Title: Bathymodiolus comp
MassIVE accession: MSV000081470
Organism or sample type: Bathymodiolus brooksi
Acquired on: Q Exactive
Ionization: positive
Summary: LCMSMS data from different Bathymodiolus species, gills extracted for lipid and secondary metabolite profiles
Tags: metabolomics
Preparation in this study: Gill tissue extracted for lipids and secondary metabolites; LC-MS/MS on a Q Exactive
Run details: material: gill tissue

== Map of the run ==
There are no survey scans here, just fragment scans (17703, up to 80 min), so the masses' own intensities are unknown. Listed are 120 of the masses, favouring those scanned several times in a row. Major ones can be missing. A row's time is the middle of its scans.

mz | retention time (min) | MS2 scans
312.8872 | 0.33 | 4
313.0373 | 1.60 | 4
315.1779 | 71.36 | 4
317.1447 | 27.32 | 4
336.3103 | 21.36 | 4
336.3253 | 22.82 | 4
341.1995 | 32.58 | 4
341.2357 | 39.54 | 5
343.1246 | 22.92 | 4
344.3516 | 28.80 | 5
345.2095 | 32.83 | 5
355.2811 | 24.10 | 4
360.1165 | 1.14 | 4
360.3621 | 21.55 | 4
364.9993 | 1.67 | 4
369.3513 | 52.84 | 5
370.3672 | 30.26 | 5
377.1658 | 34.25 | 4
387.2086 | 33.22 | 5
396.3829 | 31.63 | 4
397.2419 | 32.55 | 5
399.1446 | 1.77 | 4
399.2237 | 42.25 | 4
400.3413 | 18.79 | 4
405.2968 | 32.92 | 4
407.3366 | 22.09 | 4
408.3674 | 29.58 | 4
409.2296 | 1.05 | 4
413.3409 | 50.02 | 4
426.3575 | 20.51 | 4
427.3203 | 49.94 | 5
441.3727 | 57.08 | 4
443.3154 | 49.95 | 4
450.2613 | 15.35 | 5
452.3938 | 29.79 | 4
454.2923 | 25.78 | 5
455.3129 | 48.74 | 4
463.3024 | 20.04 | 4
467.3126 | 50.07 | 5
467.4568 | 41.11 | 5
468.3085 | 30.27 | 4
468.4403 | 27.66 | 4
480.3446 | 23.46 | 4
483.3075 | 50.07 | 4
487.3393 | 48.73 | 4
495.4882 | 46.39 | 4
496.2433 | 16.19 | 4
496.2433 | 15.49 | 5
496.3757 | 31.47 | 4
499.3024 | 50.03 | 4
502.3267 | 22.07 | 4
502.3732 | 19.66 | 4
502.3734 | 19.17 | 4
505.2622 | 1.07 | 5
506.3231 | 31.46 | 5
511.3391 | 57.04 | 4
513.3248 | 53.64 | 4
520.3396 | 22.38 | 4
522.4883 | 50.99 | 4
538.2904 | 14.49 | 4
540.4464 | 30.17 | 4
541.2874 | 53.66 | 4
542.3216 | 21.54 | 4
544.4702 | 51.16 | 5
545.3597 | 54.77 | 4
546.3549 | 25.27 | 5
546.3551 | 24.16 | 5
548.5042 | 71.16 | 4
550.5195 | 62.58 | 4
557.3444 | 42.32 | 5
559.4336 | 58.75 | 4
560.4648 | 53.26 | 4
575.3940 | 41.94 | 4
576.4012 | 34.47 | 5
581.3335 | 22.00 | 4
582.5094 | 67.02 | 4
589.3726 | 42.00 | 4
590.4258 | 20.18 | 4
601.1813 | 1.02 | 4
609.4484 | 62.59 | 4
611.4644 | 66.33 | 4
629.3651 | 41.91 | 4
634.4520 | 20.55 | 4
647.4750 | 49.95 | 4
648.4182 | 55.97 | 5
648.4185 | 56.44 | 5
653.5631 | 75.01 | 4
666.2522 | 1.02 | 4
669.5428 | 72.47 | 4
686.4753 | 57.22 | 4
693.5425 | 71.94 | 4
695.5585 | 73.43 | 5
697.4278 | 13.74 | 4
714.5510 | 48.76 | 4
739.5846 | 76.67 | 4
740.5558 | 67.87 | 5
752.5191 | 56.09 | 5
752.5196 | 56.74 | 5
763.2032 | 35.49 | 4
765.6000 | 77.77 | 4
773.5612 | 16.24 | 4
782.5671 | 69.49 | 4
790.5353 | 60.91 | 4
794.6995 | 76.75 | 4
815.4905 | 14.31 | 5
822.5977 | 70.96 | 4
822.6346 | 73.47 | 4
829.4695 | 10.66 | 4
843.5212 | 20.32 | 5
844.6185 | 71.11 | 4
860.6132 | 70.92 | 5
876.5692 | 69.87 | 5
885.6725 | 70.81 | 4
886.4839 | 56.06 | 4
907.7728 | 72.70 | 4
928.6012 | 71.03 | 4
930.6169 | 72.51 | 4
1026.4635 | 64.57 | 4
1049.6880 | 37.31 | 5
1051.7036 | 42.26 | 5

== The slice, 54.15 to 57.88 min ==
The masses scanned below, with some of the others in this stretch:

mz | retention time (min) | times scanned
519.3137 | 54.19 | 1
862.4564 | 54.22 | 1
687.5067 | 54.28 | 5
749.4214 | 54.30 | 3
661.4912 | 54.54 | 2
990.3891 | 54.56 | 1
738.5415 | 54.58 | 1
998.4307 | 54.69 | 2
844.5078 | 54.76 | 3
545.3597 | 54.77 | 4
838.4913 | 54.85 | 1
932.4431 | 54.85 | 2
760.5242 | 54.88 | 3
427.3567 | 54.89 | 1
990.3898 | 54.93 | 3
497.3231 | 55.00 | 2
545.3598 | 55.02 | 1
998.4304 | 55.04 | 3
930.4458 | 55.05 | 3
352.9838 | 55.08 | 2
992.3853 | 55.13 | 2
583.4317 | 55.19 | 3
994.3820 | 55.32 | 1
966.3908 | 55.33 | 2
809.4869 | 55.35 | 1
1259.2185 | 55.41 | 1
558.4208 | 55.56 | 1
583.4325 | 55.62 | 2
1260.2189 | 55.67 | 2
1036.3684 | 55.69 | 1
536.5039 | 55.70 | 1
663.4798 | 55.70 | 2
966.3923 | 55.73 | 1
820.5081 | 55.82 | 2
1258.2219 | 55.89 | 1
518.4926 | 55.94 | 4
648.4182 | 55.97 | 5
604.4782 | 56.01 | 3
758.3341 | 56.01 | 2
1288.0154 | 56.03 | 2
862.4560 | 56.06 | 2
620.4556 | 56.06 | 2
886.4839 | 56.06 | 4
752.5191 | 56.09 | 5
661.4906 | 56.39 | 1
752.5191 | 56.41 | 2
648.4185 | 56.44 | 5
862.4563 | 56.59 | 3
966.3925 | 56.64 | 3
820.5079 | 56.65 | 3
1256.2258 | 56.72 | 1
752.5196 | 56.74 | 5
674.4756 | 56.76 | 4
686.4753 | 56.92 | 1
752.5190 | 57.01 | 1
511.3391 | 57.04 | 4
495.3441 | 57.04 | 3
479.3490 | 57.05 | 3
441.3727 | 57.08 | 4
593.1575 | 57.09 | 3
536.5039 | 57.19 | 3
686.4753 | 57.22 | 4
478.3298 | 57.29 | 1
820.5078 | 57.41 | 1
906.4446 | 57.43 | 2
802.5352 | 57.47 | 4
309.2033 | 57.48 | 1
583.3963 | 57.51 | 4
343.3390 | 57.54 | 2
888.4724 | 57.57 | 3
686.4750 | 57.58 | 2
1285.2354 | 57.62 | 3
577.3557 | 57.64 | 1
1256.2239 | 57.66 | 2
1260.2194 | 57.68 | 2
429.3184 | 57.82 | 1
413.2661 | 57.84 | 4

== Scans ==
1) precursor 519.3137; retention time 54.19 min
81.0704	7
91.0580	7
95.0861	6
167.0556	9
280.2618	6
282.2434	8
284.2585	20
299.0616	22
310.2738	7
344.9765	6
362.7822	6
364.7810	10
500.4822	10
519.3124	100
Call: Likely siloxane background ion. A better scan would help confirm this.

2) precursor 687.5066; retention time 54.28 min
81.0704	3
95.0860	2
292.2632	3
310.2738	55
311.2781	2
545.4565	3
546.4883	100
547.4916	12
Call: Peaks explained: 546.4883 C35H64NO3+, 310.2738 C19H36NO2+. Tentative composition C37H72N2O7P+.

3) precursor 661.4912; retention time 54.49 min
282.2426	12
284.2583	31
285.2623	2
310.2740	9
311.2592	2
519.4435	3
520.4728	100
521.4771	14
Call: Fragment formulas: 520.4728 C33H62NO3+, 284.2583 C17H34NO2+, 282.2426 C17H32NO2+. C35H70N2O7P+; most likely C35H69N2O7P as [M+H]+. No structure assigned.

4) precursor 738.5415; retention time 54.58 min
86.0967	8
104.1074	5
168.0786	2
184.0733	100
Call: Level 3: PC O-34:5 | C42H76NO7P | [M+H]+.

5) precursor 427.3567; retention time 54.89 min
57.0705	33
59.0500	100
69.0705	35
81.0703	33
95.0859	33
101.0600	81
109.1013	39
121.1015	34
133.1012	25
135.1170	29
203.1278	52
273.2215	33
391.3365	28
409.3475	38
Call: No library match. No formula scored well. Precursor loses H2O to 409.3475, 2 H2O to 391.3365. Low-mass fragments fit 121.1015 C9H13+, 109.1013 C8H13+, 101.0600 C5H9O2+, 81.0703 C6H9+, 69.0705 C5H9+.

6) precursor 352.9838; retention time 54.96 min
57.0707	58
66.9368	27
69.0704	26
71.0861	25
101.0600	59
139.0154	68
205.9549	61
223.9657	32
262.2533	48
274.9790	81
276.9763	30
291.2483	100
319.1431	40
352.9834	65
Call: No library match. No formula scored well. Low-mass fragments fit 101.0600 C5H9O2+, 71.0861 C5H11+, 69.0704 C5H9+.

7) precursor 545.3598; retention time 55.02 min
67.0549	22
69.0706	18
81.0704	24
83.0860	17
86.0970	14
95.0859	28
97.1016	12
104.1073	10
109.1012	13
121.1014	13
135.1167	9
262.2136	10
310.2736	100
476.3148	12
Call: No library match. No formula scored well. Low-mass fragments fit 95.0859 C7H11+, 83.0860 C6H11+, 81.0704 C6H9+, 69.0706 C5H9+, 67.0549 C5H7+.

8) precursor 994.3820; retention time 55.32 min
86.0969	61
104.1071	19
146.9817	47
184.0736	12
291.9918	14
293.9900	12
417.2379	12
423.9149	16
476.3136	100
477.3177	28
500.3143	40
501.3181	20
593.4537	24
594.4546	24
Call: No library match. No formula scored well. Low-mass fragments fit 104.1071 C5H14NO+, 86.0969 C5H12N+. Often a marker: 104.1071 (choline); isomers are possible.

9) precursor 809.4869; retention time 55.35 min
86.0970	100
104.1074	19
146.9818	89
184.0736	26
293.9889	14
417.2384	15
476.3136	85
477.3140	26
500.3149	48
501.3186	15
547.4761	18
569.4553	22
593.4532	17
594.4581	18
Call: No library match. No formula scored well. Low-mass fragments fit 104.1074 C5H14NO+, 86.0970 C5H12N+. Often a marker: 104.1074 (choline); isomers are possible.

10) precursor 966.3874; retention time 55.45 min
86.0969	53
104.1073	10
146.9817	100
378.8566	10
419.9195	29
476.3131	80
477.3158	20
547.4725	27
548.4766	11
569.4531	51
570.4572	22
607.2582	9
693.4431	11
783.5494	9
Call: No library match. No formula scored well. Low-mass fragments fit 104.1073 C5H14NO+, 86.0969 C5H12N+.

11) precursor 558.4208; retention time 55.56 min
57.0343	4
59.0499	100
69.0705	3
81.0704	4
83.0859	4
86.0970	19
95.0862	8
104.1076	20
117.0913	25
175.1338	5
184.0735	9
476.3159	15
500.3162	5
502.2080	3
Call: Likely PPG (9), CC(O)COC(C)COC(C)COC(C)COC(C)COC(C)COC(C)COC(C)COC(C)CO (C27H56O10, [M+NH4]+). Class: Organooxygen compounds.
Ranked candidates for C27H56O10 [M+NH4]+: PPG (9), CC(O)COC(C)COC(C)COC(C)COC(C)COC(C)COC(C)COC(C)COC(C)CO, p=0.89; none of these, p=0.11

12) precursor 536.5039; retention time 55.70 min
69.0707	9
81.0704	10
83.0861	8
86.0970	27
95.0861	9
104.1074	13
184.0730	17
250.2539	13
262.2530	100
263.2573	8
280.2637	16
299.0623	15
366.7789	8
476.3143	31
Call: C34H66NO3+; most likely C34H65NO3 as [M+H]+. No structure assigned.

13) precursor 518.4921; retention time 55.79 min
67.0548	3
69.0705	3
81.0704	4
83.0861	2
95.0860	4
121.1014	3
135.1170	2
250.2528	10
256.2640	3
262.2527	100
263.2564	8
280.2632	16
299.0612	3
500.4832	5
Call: Assigned product ions: 280.2632 C18H34NO+, 262.2527 C18H32N+. Composition C34H64NO2+; not identified further.

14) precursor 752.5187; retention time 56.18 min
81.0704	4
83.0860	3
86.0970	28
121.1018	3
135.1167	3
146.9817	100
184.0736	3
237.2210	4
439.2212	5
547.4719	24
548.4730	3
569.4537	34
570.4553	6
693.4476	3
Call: Assigned product ions: 146.9817 C2H5NaO4P+, 86.0970 C5H12N+. Composition C40H76NNaO8P+; not identified further.

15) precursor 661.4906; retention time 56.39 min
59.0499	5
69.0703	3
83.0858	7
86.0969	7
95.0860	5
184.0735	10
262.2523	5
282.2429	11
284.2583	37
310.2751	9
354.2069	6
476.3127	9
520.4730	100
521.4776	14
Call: Assigned ions: 520.4730 C33H62NO3+, 284.2583 C17H34NO2+, 282.2429 C17H32NO2+. Tentative composition C35H70N2O7P+.

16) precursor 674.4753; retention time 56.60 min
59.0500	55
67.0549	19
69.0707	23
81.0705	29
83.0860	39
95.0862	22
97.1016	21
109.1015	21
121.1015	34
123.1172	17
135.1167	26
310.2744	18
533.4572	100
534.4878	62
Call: Composition C36H69NO8P+; not identified further.

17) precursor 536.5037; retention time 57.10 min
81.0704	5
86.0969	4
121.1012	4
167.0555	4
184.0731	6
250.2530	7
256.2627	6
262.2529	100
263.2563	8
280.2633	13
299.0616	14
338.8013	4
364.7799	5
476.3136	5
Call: C34H66NO3+; most likely C34H65NO3 as [M+H]+. No structure assigned.

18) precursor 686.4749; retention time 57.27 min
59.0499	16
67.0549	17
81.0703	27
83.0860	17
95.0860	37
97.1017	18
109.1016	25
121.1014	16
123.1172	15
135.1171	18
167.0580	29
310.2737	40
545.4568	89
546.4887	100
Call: Level 3: PE 32:3 | C37H68NO8P | [M+H]+.

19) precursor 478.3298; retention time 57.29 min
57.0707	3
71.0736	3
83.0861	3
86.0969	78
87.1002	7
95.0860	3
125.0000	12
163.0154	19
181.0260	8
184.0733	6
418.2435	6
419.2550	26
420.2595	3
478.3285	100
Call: Fragment formulas: 163.0154 C5H8O4P+, 125.0000 C2H6O4P+, 86.0969 C5H12N+. Lipid LPC 16:0 (C24H50NO7P, [M+H-H2O]+); chains and positions are not fixed.

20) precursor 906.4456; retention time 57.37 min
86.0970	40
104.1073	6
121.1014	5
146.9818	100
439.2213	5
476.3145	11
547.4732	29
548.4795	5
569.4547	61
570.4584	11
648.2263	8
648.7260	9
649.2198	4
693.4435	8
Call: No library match. No formula scored well. Low-mass fragments fit 104.1073 C5H14NO+, 86.0970 C5H12N+.

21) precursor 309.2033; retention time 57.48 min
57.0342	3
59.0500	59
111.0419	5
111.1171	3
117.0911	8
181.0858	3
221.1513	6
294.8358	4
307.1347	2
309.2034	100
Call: Fragments: 117.0911 C6H13O2+, 59.0500 C3H7O+. [M+Na]+ of C16H30O4; a weak lead is 2,2,4-Trimethyl-1,3-pentadienol diisobutyrate, CC(C)C(=O)OCC(C)(C)C(OC(=O)C(C)C)C(C)C or something close to it.
Ranked candidates for C16H30O4 [M+Na]+: 2,2,4-Trimethyl-1,3-pentadienol diisobutyrate, CC(C)C(=O)OCC(C)(C)C(OC(=O)C(C)C)C(C)C, p=0.30; none of these, p=0.70

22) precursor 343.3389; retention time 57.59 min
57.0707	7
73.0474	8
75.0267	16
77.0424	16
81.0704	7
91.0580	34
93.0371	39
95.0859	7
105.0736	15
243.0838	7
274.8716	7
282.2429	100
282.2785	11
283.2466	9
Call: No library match. No formula scored well. Low-mass fragments fit 95.0859 C7H11+, 81.0704 C6H9+.

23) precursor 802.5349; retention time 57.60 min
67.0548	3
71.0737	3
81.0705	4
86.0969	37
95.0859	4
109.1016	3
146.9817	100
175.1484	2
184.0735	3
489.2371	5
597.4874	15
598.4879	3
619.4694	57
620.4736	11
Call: Tentative composition C44H78NNaO8P+. Class: Glycerophospholipids.

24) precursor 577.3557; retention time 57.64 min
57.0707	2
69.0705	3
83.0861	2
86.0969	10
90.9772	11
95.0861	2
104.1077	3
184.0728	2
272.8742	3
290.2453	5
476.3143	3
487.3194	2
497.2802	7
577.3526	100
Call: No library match. No formula scored well. Low-mass fragments fit 104.1077 C5H14NO+, 95.0861 C7H11+, 86.0969 C5H12N+, 83.0861 C6H11+, 69.0705 C5H9+. Often a marker: 104.1077 (choline); isomers are possible.

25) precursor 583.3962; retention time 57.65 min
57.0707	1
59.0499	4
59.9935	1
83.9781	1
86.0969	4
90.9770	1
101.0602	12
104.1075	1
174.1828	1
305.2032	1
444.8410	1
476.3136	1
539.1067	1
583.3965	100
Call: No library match. No formula scored well. Low-mass fragments fit 104.1075 C5H14NO+, 101.0602 C5H9O2+, 86.0969 C5H12N+. Often a marker: 86.0969 (leucine or isoleucine immonium); isomers are possible.

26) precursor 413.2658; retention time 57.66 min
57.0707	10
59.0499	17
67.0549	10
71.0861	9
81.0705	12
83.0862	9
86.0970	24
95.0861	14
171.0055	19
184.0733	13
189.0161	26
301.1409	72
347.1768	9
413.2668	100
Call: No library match. No formula scored well. Low-mass fragments fit 95.0861 C7H11+, 86.0970 C5H12N+, 81.0705 C6H9+, 67.0549 C5H7+, 59.0499 C3H7O+.

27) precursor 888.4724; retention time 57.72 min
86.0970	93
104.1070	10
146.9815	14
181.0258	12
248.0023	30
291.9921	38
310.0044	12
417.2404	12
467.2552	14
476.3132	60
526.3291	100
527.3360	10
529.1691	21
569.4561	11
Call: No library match. No formula scored well. Low-mass fragments fit 104.1070 C5H14NO+, 86.0970 C5H12N+.

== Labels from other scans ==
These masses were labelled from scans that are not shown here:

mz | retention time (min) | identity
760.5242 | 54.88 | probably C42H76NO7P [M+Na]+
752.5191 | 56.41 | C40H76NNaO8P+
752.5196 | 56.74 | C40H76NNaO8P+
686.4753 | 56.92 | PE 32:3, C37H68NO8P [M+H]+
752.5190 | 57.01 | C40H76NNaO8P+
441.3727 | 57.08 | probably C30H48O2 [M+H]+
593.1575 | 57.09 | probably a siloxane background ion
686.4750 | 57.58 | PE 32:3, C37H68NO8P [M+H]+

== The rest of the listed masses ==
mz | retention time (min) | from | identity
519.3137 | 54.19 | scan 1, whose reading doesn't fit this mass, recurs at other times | unknown (perhaps background, or a peak's tail)
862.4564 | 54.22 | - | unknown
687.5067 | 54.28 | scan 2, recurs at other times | tentatively C37H72N2O7P+ (perhaps background, or a peak's tail)
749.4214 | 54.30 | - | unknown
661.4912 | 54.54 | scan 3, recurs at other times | probably C35H69N2O7P [M+H]+ (perhaps background, or a peak's tail)
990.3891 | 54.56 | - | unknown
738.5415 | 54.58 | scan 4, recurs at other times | PC O-34:5, C42H76NO7P [M+H]+ (perhaps background, or a peak's tail)
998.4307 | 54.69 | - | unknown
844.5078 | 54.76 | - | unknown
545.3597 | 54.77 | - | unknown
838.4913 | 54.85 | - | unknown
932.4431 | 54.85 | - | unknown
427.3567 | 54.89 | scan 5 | unknown
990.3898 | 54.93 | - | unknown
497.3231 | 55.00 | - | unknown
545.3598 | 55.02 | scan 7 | unknown
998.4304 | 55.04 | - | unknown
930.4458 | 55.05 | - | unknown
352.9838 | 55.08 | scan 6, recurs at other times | unknown (perhaps background, or a peak's tail)
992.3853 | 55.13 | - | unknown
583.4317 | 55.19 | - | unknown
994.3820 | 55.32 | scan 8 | unknown
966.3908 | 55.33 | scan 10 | unknown
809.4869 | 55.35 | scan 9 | unknown
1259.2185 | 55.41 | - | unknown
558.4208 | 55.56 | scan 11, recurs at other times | likely PPG (9), C27H56O10 [M+NH4]+, usually a lab contaminant (perhaps background, or a peak's tail)
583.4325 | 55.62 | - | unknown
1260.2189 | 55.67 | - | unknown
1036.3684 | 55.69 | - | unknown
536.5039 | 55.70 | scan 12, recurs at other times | probably C34H65NO3 [M+H]+ (perhaps background, or a peak's tail)
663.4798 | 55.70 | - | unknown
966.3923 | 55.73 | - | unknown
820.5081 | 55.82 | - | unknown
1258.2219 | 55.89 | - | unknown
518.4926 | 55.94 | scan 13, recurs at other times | C34H64NO2+ (perhaps background, or a peak's tail)
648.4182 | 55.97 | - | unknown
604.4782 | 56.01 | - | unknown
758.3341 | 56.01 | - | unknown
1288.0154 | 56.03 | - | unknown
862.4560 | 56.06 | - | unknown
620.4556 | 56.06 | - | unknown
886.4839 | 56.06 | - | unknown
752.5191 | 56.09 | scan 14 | C40H76NNaO8P+
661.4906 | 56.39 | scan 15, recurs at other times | tentatively C35H70N2O7P+ (perhaps background, or a peak's tail)
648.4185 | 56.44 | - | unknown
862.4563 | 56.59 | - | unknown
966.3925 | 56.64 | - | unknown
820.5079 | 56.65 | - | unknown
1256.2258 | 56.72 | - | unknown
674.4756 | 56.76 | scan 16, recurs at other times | C36H69NO8P+ (perhaps background, or a peak's tail)
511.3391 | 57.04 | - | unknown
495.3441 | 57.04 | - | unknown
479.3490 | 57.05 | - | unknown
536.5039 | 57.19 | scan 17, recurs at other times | probably C34H65NO3 [M+H]+ (perhaps background, or a peak's tail)
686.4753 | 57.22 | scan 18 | PE 32:3, C37H68NO8P [M+H]+
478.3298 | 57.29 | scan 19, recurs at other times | LPC 16:0, C24H50NO7P [M+H-H2O]+ (perhaps background, or a peak's tail)
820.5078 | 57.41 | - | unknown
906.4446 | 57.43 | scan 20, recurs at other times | unknown (perhaps background, or a peak's tail)
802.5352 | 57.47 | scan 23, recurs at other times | tentatively C44H78NNaO8P+ (perhaps background, or a peak's tail)
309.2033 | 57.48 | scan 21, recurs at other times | tentatively 2,2,4-Trimethyl-1,3-pentadienol diisobutyrate or an isomer, C16H30O4 [M+Na]+, usually a lab contaminant (perhaps background, or a peak's tail)
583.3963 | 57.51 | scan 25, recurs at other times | unknown (perhaps background, or a peak's tail)
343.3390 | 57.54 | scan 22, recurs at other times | unknown (perhaps background, or a peak's tail)
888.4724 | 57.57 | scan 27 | unknown
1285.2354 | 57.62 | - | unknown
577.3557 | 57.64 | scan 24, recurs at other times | unknown (perhaps background, or a peak's tail)
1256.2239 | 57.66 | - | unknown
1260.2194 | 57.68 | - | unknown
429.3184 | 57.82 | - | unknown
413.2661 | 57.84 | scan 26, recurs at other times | unknown (perhaps background, or a peak's tail)